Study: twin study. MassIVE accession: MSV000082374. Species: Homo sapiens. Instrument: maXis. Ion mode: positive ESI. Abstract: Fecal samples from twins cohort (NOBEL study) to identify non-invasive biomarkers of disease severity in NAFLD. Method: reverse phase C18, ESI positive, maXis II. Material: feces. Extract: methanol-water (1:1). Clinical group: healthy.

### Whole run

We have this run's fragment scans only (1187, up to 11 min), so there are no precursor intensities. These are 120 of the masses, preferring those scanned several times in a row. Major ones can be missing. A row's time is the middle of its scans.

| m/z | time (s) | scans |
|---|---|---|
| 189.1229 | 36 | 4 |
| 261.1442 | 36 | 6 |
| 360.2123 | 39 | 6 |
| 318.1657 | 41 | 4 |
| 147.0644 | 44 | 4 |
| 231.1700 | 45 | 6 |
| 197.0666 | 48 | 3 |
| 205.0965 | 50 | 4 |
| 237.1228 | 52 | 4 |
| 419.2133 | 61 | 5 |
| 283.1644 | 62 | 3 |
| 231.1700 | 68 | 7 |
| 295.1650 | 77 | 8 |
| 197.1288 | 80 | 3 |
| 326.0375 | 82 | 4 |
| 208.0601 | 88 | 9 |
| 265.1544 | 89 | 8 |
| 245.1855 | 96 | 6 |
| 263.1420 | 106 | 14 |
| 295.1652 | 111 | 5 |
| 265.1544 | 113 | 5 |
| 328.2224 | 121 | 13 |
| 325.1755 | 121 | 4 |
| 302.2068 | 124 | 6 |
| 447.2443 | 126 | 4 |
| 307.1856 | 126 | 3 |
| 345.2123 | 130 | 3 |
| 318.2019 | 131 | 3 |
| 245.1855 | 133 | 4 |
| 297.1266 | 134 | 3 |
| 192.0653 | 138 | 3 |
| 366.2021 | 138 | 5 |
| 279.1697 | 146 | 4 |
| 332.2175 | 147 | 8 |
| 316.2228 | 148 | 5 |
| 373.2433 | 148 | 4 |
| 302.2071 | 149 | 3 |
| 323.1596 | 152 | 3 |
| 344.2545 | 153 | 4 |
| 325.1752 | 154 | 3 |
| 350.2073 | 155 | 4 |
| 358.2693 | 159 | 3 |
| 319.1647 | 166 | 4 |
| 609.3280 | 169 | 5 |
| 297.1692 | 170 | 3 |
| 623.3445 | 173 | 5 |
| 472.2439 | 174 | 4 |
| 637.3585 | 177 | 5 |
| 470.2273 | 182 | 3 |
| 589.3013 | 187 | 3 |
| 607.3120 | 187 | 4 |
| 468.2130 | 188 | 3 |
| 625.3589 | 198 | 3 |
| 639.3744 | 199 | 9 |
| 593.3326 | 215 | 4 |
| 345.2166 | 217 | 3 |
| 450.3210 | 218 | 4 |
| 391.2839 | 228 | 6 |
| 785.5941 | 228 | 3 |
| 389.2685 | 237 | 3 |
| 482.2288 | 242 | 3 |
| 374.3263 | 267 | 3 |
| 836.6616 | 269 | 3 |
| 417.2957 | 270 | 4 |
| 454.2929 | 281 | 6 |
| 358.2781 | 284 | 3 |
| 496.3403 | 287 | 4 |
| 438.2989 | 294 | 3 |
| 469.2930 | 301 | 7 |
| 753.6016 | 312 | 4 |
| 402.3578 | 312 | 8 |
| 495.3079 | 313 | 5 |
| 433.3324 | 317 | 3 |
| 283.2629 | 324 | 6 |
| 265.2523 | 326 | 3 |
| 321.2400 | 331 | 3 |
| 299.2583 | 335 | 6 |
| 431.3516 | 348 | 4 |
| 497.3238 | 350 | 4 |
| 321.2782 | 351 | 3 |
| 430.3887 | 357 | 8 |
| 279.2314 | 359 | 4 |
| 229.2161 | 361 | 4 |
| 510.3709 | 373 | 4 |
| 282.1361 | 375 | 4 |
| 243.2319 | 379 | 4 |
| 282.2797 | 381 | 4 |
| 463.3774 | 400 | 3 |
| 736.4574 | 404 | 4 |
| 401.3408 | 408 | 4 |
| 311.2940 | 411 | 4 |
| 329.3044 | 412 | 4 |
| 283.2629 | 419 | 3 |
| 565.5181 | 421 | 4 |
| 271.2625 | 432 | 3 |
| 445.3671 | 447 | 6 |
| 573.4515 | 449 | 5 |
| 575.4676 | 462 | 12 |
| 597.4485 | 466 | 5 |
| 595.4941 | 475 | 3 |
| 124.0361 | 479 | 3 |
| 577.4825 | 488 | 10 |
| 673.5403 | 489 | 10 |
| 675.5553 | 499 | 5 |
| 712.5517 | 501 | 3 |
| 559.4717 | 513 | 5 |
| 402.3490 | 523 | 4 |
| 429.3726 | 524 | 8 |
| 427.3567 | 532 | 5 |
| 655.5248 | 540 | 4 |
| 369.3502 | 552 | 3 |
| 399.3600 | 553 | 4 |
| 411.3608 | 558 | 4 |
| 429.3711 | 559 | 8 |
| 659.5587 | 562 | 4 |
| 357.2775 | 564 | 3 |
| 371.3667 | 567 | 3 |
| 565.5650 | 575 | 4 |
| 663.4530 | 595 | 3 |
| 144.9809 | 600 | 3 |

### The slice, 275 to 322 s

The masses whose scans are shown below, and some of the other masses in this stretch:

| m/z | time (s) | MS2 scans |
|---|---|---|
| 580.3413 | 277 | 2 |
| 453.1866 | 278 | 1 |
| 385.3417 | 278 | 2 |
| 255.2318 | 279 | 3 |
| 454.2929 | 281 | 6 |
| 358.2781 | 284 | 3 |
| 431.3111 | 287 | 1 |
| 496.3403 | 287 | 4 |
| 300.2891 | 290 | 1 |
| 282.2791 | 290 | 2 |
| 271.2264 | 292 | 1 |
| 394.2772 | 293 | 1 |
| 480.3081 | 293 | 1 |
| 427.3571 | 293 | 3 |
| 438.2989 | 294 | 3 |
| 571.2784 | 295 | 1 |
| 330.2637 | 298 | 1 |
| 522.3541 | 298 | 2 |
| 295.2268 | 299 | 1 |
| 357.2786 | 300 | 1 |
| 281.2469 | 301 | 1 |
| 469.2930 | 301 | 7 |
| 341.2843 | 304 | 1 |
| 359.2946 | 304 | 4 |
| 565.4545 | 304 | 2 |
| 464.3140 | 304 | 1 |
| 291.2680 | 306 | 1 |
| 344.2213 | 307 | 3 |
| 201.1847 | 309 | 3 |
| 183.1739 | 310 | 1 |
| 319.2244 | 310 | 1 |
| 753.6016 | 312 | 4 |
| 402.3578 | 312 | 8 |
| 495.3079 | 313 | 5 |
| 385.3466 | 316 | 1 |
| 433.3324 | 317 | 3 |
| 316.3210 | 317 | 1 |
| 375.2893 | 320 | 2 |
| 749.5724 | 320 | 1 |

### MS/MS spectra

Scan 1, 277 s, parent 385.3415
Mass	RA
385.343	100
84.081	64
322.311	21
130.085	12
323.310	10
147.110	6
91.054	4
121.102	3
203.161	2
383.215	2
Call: Likely formula C22H44N2O3 ([M+H]+, ion C22H45N2O3+). Estimated probability 0.92.
Chance of each structure for C22H44N2O3 [M+H]+: 2-amino-6-(hexadecanoylamino)hexanoic acid, CCCCCCCCCCCCCCCC(=O)NCCCCC(N)C(=O)O (0.18) | Lys-C16:0, CCCCCCCCCCCCCCCC(=O)NC(CCCCN)C(=O)O (0.12) | something else (0.70)
Assigned peaks: m/z 385.343 C22H45N2O3+ (precursor) | m/z 322.311 C21H40NO+ (CH5NO2 lost) | m/z 130.085 C6H12NO2+ | m/z 121.102 C9H13+ | m/z 91.054 C7H7+ | m/z 84.081 C5H10N+

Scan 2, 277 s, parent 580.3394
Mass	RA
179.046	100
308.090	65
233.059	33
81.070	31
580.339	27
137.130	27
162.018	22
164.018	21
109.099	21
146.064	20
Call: Tentative composition C30H50N3O6S+. Estimated probability 0.58.
Chance of each structure for C30H49N3O6S [M+H]+: CC(C)=CCCC(C)=CCCC(C)=CCCC(C)=CCNC(CCC(=O)NC(CS)C(=O)NCC(=O)O)C(=O)O (0.38) | CC(C)=CCCC(C)=CCCC(C)=CCCC(C)=CCSCC(NC(=O)CCC(N)C(=O)O)C(=O)NCC(=O)O (0.13) | something else (0.49)
Assigned peaks: m/z 580.339 C30H50N3O6S+ (precursor) | m/z 164.018 C4H6NO6+ | m/z 146.064 C6H12NOS+ | m/z 81.070 C6H9+

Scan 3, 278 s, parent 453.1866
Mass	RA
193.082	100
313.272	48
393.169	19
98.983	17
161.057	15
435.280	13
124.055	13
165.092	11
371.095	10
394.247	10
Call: Tentatively C=CCc1cc(OC)c(OC(C)C(OC(C)=O)c2ccc(OC)c(OC)c2)c(OC)c1 or a related isomer (C24H30O7, [M+Na]+). Estimated probability 0.64.
Chance of each structure for C24H30O7 [M+Na]+: C=CCc1cc(OC)c(OC(C)C(OC(C)=O)c2ccc(OC)c(OC)c2)c(OC)c1 (0.43) | C=CCc1cc(OC)c(OC)cc1OC(C)C(OC(C)=O)c1ccc(OC)c(OC)c1 (0.04) | C=CCc1ccc(OC)c(OC(C)C(OC(C)=O)c2ccc(OC)c(OC)c2)c1OC (0.04) | something else (0.49)
Assigned peaks: m/z 393.169 C24H25O5+ | m/z 193.082 C9H14NaO3+ | m/z 161.057 C8H10NaO2+

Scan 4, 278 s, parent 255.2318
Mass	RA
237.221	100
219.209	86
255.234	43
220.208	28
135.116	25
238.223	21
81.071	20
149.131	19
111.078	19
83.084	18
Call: The ion is C16H31O2+. A better scan would help confirm this. Estimated probability 0.97.
Assigned peaks: m/z 255.234 C16H31O2+ (precursor) | m/z 237.221 C16H29O+ (H2O lost) | m/z 219.209 C16H27+ (2 H2O lost) | m/z 135.116 C10H15+ | m/z 83.084 C6H11+ | m/z 81.071 C6H9+

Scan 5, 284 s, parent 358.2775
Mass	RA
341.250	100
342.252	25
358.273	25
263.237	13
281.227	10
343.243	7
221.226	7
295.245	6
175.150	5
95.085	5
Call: Tentative composition C20H40NO2S+. Estimated probability 0.80.
Assigned peaks: m/z 358.273 C20H40NO2S+ (precursor) | m/z 341.250 C20H37O2S+ (NH3 lost) | m/z 295.245 C19H35S+ (CH5NO2 lost) | m/z 263.237 C18H31O+ | m/z 221.226 C16H29+ | m/z 175.150 C10H23S+ | m/z 95.085 C7H11+

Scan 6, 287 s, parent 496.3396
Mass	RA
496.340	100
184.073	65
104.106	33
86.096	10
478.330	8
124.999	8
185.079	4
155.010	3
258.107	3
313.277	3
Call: lysophosphatidylcholine; LPC 16:0; C24H50NO7P; [M+H]+.
Assigned peaks: m/z 496.340 C24H51NO7P+ (precursor) | m/z 478.330 C24H49NO6P+ (H2O lost) | m/z 184.073 C5H15NO4P+ | m/z 155.010 C3H8O5P+ | m/z 124.999 C2H6O4P+ | m/z 104.106 C5H14NO+ | m/z 86.096 C5H12N+

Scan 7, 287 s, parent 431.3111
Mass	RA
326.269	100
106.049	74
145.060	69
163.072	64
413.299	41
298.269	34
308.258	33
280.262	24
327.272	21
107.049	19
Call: Tentative composition C22H43N2O6+. Estimated probability 0.81.
Assigned peaks: m/z 413.299 C22H41N2O5+ (H2O lost) | m/z 326.269 C19H36NO3+ | m/z 308.258 C19H34NO2+ | m/z 280.262 C18H34NO+ | m/z 145.060 C5H9N2O3+ | m/z 107.049 C7H7O+ | m/z 106.049 C3H8NO3+

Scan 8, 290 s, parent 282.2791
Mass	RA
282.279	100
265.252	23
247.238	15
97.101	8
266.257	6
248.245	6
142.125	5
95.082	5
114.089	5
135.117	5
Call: Likely formula C18H35NO ([M+H]+, ion C18H36NO+).

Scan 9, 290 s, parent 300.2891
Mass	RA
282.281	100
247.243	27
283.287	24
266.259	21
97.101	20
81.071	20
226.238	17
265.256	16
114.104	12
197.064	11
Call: Likely formula C18H37NO2 ([M+H]+, ion C18H38NO2+).

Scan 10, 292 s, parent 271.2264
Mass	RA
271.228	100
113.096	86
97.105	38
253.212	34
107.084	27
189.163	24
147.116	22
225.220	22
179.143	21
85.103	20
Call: Tentative composition C16H31O3+.

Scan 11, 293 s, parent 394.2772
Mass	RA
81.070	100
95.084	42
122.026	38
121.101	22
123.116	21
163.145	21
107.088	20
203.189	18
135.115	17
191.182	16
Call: Tentative composition C23H40NO2S+. Estimated probability 0.57.
Assigned peaks: m/z 123.116 C9H15+ | m/z 122.026 C3H8NO2S+ | m/z 121.101 C9H13+ | m/z 95.084 C7H11+ | m/z 81.070 C6H9+

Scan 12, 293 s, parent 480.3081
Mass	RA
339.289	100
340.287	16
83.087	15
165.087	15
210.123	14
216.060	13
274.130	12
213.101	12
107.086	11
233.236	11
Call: Lipid: LPE 18:1 (C23H46NO7P, [M+H]+).
Assigned peaks: m/z 339.289 C21H39O3+ | m/z 107.086 C8H11+

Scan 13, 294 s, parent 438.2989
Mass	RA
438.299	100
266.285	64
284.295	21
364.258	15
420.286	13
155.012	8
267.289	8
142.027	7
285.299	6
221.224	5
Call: Likely the lipid LPE O-16:1 (C21H44NO6P, [M+H]+). Estimated probability 0.82.
Assigned peaks: m/z 438.299 C21H45NO6P+ (precursor) | m/z 420.286 C21H43NO5P+ (H2O lost) | m/z 364.258 C18H39NO4P+ (C3H6O2 lost) | m/z 284.295 C18H38NO+ | m/z 266.285 C18H36N+ | m/z 142.027 C2H9NO4P+

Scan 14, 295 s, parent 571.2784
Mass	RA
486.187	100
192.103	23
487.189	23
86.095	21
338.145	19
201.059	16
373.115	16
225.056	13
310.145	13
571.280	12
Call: Tentatively O=C(C1C=CC(c2ccc3c(c2)OCO3)C(C=Cc2ccc3c(c2)OCO3)C1C(=O)N1CCCCC1)N1CCCCC1 or a related isomer (C34H38N2O6, [M+H]+). A better scan would help confirm this. Estimated probability 0.50.
Chance of each structure for C34H38N2O6 [M+H]+: O=C(C1C=CC(c2ccc3c(c2)OCO3)C(C=Cc2ccc3c(c2)OCO3)C1C(=O)N1CCCCC1)N1CCCCC1 (0.23) | O=C(C1C=CC(c2ccc3c(c2)OCO3)C(C(=O)N2CCCCC2)C1C=Cc1ccc2c(c1)OCO2)N1CCCCC1 (0.10) | Pipercyclobutanamide A(rel), O=C(C=CC1C(C=Cc2ccc3c(c2)OCO3)C(C(=O)N2CCCCC2)C1c1ccc2c(c1)OCO2)N1CCCCC1 (0.04) | O=C(C=CC1C(c2ccc3c(c2)OCO3)C=CC(C(=O)N2CCCCC2)C1c1ccc2c(c1)OCO2)N1CCCCC1 (0.04) | something else (0.59)
Assigned peaks: m/z 571.280 C34H39N2O6+ (precursor) | m/z 486.187 C29H28NO6+ (C5H11N lost) | m/z 373.115 C22H17N2O4+ | m/z 338.145 C16H22N2O6+• | m/z 86.095 C5H12N+

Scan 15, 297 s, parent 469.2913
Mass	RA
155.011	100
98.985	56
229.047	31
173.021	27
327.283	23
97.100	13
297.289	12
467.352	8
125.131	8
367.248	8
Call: Tentative composition C22H46O8P+. A better scan would help confirm this.

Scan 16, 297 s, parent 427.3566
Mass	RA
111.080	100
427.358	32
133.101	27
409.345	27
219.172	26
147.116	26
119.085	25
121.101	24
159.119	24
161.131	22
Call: The ion is C29H47O2+. Estimated probability 1.00.
Assigned peaks: m/z 427.358 C29H47O2+ (precursor) | m/z 409.345 C29H45O+ (H2O lost) | m/z 161.131 C12H17+ | m/z 147.116 C11H15+ | m/z 133.101 C10H13+ | m/z 121.101 C9H13+ | m/z 119.085 C9H11+ | m/z 111.080 C7H11O+

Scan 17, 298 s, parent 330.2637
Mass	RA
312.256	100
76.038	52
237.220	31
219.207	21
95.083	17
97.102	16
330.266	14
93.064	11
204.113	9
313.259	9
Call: The ion is C18H36NO4+.

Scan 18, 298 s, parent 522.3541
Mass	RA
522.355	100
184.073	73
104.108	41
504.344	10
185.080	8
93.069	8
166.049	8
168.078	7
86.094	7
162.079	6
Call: The ion is C26H53NO7P+. Estimated probability 0.99.
Assigned peaks: m/z 522.355 C26H53NO7P+ (precursor) | m/z 504.344 C26H51NO6P+ (H2O lost) | m/z 184.073 C5H15NO4P+ | m/z 168.078 C5H15NO3P+ | m/z 166.049 C8H8NO3+ | m/z 93.069 C7H9+

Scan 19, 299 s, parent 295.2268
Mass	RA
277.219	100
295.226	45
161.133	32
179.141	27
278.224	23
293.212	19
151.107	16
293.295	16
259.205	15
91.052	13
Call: The ion is C18H31O3+. Possibly formed in the source.

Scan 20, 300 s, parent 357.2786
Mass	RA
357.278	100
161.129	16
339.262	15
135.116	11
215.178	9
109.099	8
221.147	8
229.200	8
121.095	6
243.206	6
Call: Tentative composition C24H37O2+.

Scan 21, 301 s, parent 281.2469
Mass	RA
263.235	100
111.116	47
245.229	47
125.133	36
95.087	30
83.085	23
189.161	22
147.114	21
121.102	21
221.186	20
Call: The ion is C18H33O2+.

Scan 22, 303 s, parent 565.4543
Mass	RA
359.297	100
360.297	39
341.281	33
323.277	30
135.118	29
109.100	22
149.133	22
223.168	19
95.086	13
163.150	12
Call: No annotation.

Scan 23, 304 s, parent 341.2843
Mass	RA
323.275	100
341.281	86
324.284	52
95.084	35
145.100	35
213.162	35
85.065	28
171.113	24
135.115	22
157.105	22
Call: Fragments with one fitting formula: 145.100 C11H13+, 85.065 C5H9O+.

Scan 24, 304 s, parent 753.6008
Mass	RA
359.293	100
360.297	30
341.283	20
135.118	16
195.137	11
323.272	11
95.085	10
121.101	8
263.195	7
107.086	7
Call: The ion is C48H81O6+. A better scan would help confirm this. Estimated probability 0.95.
Assigned peaks: m/z 359.293 C24H39O2+ | m/z 341.283 C24H37O+ | m/z 323.272 C24H35+ | m/z 195.137 C12H19O2+ | m/z 121.101 C9H13+ | m/z 107.086 C8H11+ | m/z 95.085 C7H11+

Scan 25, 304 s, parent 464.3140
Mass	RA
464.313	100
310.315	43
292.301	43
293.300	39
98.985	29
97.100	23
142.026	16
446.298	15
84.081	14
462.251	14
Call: The ion is C23H47NO6P+. A better scan would help confirm this.

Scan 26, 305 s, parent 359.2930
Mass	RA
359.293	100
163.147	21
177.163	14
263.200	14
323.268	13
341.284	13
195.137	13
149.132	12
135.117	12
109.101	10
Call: [M+H-H2O]+ of C24H40O3; best candidate, uncertain: Lithocholic acid, CC(CCC(=O)O)C1CCC2C3CCC4CC(O)CCC4(C)C3CCC12C. Estimated probability 0.52.
Chance of each structure for C24H40O3 [M+H-H2O]+: Lithocholic acid, CC(CCC(=O)O)C1CCC2C3CCC4CC(O)CCC4(C)C3CCC12C (0.52) | CC(CCC(=O)O)C1CCC2C3CCC4(O)CCCCC4(C)C3CCC12C (0.04) | CC(CCC(=O)O)C1CCC2C3CCC4CCCC(O)C4(C)C3CCC12C (0.04) | something else (0.40)
Assigned peaks: m/z 359.293 C24H39O2+ (precursor) | m/z 341.284 C24H37O+ (H2O lost) | m/z 263.200 C17H27O2+ (C7H12 lost) | m/z 195.137 C12H19O2+ | m/z 177.163 C13H21+ | m/z 163.147 C12H19+ | m/z 149.132 C11H17+ | m/z 135.117 C10H15+ | m/z 109.101 C8H13+

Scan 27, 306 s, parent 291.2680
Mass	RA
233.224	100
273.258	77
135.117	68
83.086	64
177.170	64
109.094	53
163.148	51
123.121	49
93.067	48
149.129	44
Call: Losses from the precursor: H2O to 273.258. Fragments with one fitting formula: 163.148 C12H19+, 83.086 C6H11+.

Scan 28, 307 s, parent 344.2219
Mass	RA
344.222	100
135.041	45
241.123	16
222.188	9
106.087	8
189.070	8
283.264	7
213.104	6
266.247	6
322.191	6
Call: Tentative composition C21H30NO3+.

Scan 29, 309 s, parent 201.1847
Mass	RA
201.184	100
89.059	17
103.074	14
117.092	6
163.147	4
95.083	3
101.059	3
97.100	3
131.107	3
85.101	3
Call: Likely formula C12H24O2 ([M+H]+, ion C12H25O2+). Estimated probability 0.97.
Assigned peaks: m/z 201.184 C12H25O2+ (precursor) | m/z 131.107 C7H15O2+ (C5H10 lost) | m/z 103.074 C5H11O2+ (C7H14 lost) | m/z 101.059 C5H9O2+ | m/z 97.100 C7H13+ | m/z 85.101 C6H13+

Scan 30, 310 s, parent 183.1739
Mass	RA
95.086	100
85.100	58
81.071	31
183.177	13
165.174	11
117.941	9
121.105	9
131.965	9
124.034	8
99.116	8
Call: The ion is C12H23O+. Estimated probability 1.00.
Chance of each structure: Dodecanoic acid, CCCCCCCCCCCC(=O)O as [M+H-H2O]+ (0.20) | Geosmin, CC1CCCC2(C)CCCCC12O as [M+H]+ (0.18) | 6,10-dimethylbicyclo[4.4.0]decan-3-ol, CC1CCCC2(C)CCC(O)CC12 as [M+H]+ (0.04) | something else (0.58)
Assigned peaks: m/z 99.116 C7H15+ (C5H8O lost) | m/z 95.086 C7H11+ (C5H12O lost) | m/z 85.100 C6H13+ (C6H10O lost) | m/z 81.071 C6H9+

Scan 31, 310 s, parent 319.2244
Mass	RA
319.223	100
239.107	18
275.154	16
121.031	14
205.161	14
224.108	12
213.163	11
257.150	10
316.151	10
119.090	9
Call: The ion is C18H32NaO3+. This ion alone may not settle the call.

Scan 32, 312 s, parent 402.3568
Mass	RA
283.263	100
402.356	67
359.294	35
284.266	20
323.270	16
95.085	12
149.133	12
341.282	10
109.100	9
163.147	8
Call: Tentatively 2-hexadecanoyloxyethyl-bis(2-hydroxyethyl)-methylazanium, CCCCCCCCCCCCCCCC(=O)OCC[N+](C)(CCO)CCO or a related isomer (C23H48NO4, [M]+). A better scan would help confirm this. Estimated probability 0.64.
Assigned peaks: m/z 402.356 C23H48NO4+ (precursor) | m/z 283.263 C18H35O2+ | m/z 163.147 C12H19+ | m/z 109.100 C8H13+ | m/z 95.085 C7H11+

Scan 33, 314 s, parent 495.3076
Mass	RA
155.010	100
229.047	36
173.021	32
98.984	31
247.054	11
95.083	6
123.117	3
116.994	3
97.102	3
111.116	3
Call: Likely formula C24H47O8P ([M+H]+, ion C24H48O8P+). Estimated probability 0.96.
Assigned peaks: m/z 229.047 C6H14O7P+ | m/z 173.021 C3H10O6P+ | m/z 155.010 C3H8O5P+ | m/z 98.984 H4O4P+

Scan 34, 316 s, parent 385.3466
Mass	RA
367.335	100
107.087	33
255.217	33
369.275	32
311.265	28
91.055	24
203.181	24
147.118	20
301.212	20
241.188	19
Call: Tentative composition C27H45O+. Some main peaks are unassigned, so the spectrum may be mixed.

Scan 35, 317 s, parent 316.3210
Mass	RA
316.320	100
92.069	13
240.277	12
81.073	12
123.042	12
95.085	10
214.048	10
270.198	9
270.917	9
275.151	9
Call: Tentative composition C19H42NO2+.

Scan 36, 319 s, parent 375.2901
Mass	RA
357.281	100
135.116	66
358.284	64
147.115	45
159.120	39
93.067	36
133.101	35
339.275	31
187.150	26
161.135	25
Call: The ion is C24H39O3+.

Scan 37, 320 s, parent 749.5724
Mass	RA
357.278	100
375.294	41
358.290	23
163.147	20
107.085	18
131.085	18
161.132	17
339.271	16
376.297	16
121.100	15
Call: Tentative composition C48H77O6+. A better scan would help confirm this. Estimated probability 0.79.
Assigned peaks: m/z 357.278 C24H37O2+ | m/z 163.147 C12H19+ | m/z 161.132 C12H17+ | m/z 131.085 C10H11+ | m/z 107.085 C8H11+

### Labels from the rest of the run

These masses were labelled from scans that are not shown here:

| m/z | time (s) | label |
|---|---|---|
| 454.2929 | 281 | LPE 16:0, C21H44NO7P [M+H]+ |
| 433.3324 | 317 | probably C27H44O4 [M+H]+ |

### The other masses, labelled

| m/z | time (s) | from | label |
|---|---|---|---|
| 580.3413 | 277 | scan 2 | tentatively C30H50N3O6S+ |
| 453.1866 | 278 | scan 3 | tentatively C=CCc1cc(OC)c(OC(C)C(OC(C)=O)c2ccc(OC)c(OC)c2)c(OC)c1 or an isomer, C24H30O7 [M+Na]+ |
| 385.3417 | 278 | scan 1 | probably C22H44N2O3 [M+H]+ |
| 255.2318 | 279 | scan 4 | probably C16H31O2+ |
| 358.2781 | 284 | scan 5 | tentatively C20H40NO2S+ |
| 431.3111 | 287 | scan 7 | tentatively C22H43N2O6+ |
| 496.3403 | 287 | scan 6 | LPC 16:0, C24H50NO7P [M+H]+ |
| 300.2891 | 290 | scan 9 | probably C18H37NO2 [M+H]+ |
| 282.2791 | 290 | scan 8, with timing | probably [M+H-H2O]+ of the molecule that gives 300.2891 (C18H37NO2) |
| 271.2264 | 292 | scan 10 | tentatively C16H31O3+ |
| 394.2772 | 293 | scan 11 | tentatively C23H40NO2S+ |
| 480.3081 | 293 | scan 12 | LPE 18:1, C23H46NO7P [M+H]+ |
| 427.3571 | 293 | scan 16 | C29H47O2+ |
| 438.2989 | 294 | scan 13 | likely LPE O-16:1, C21H44NO6P [M+H]+ |
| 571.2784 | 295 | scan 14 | tentatively O=C(C1C=CC(c2ccc3c(c2)OCO3)C(C=Cc2ccc3c(c2)OCO3)C1C(=O)N1CCCCC1)N1CCCCC1 or an isomer, C34H38N2O6 [M+H]+ |
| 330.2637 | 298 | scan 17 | probably C18H36NO4+ |
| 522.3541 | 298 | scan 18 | C26H53NO7P+ |
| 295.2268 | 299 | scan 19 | probably C18H31O3+ |
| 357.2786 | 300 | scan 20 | tentatively C24H37O2+ |
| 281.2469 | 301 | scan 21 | probably C18H33O2+ |
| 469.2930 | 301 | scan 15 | tentatively C22H46O8P+ |
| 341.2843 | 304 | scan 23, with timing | probably [M+H-2H2O]+ of the molecule that gives 359.2946 (tentatively Lithocholic acid) |
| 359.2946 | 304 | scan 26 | tentatively Lithocholic acid, C24H40O3 [M+H-H2O]+ |
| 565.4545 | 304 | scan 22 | unassigned |
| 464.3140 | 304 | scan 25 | probably C23H47NO6P+ |
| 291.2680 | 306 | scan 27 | unassigned |
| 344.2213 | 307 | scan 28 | tentatively C21H30NO3+ |
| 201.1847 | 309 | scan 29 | probably C12H24O2 [M+H]+ |
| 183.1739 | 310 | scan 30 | C12H23O+ |
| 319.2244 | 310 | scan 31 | probably C18H32NaO3+ |
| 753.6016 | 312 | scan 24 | probably C48H81O6+ |
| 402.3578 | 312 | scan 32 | tentatively 2-hexadecanoyloxyethyl-bis(2-hydroxyethyl)-methylazanium or an isomer, C23H48NO4 [M]+, usually a lab contaminant |
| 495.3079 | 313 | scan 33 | probably C24H47O8P [M+H]+ |
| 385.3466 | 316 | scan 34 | tentatively C27H45O+ (the spectrum may be mixed) |
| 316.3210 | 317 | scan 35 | tentatively C19H42NO2+ |
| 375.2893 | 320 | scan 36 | probably C24H39O3+ |
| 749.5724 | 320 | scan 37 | tentatively C48H77O6+ |

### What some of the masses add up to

- At 290 s, 2 masses probably come from one molecule, C18H37NO2: 300.2891 [M+H]+ and 282.2791 [M+H-H2O]+.
- At 304 s, 2 masses probably come from one molecule, tentatively Lithocholic acid (C24H40O3): 359.2946 [M+H-H2O]+ and 341.2843 [M+H-2H2O]+.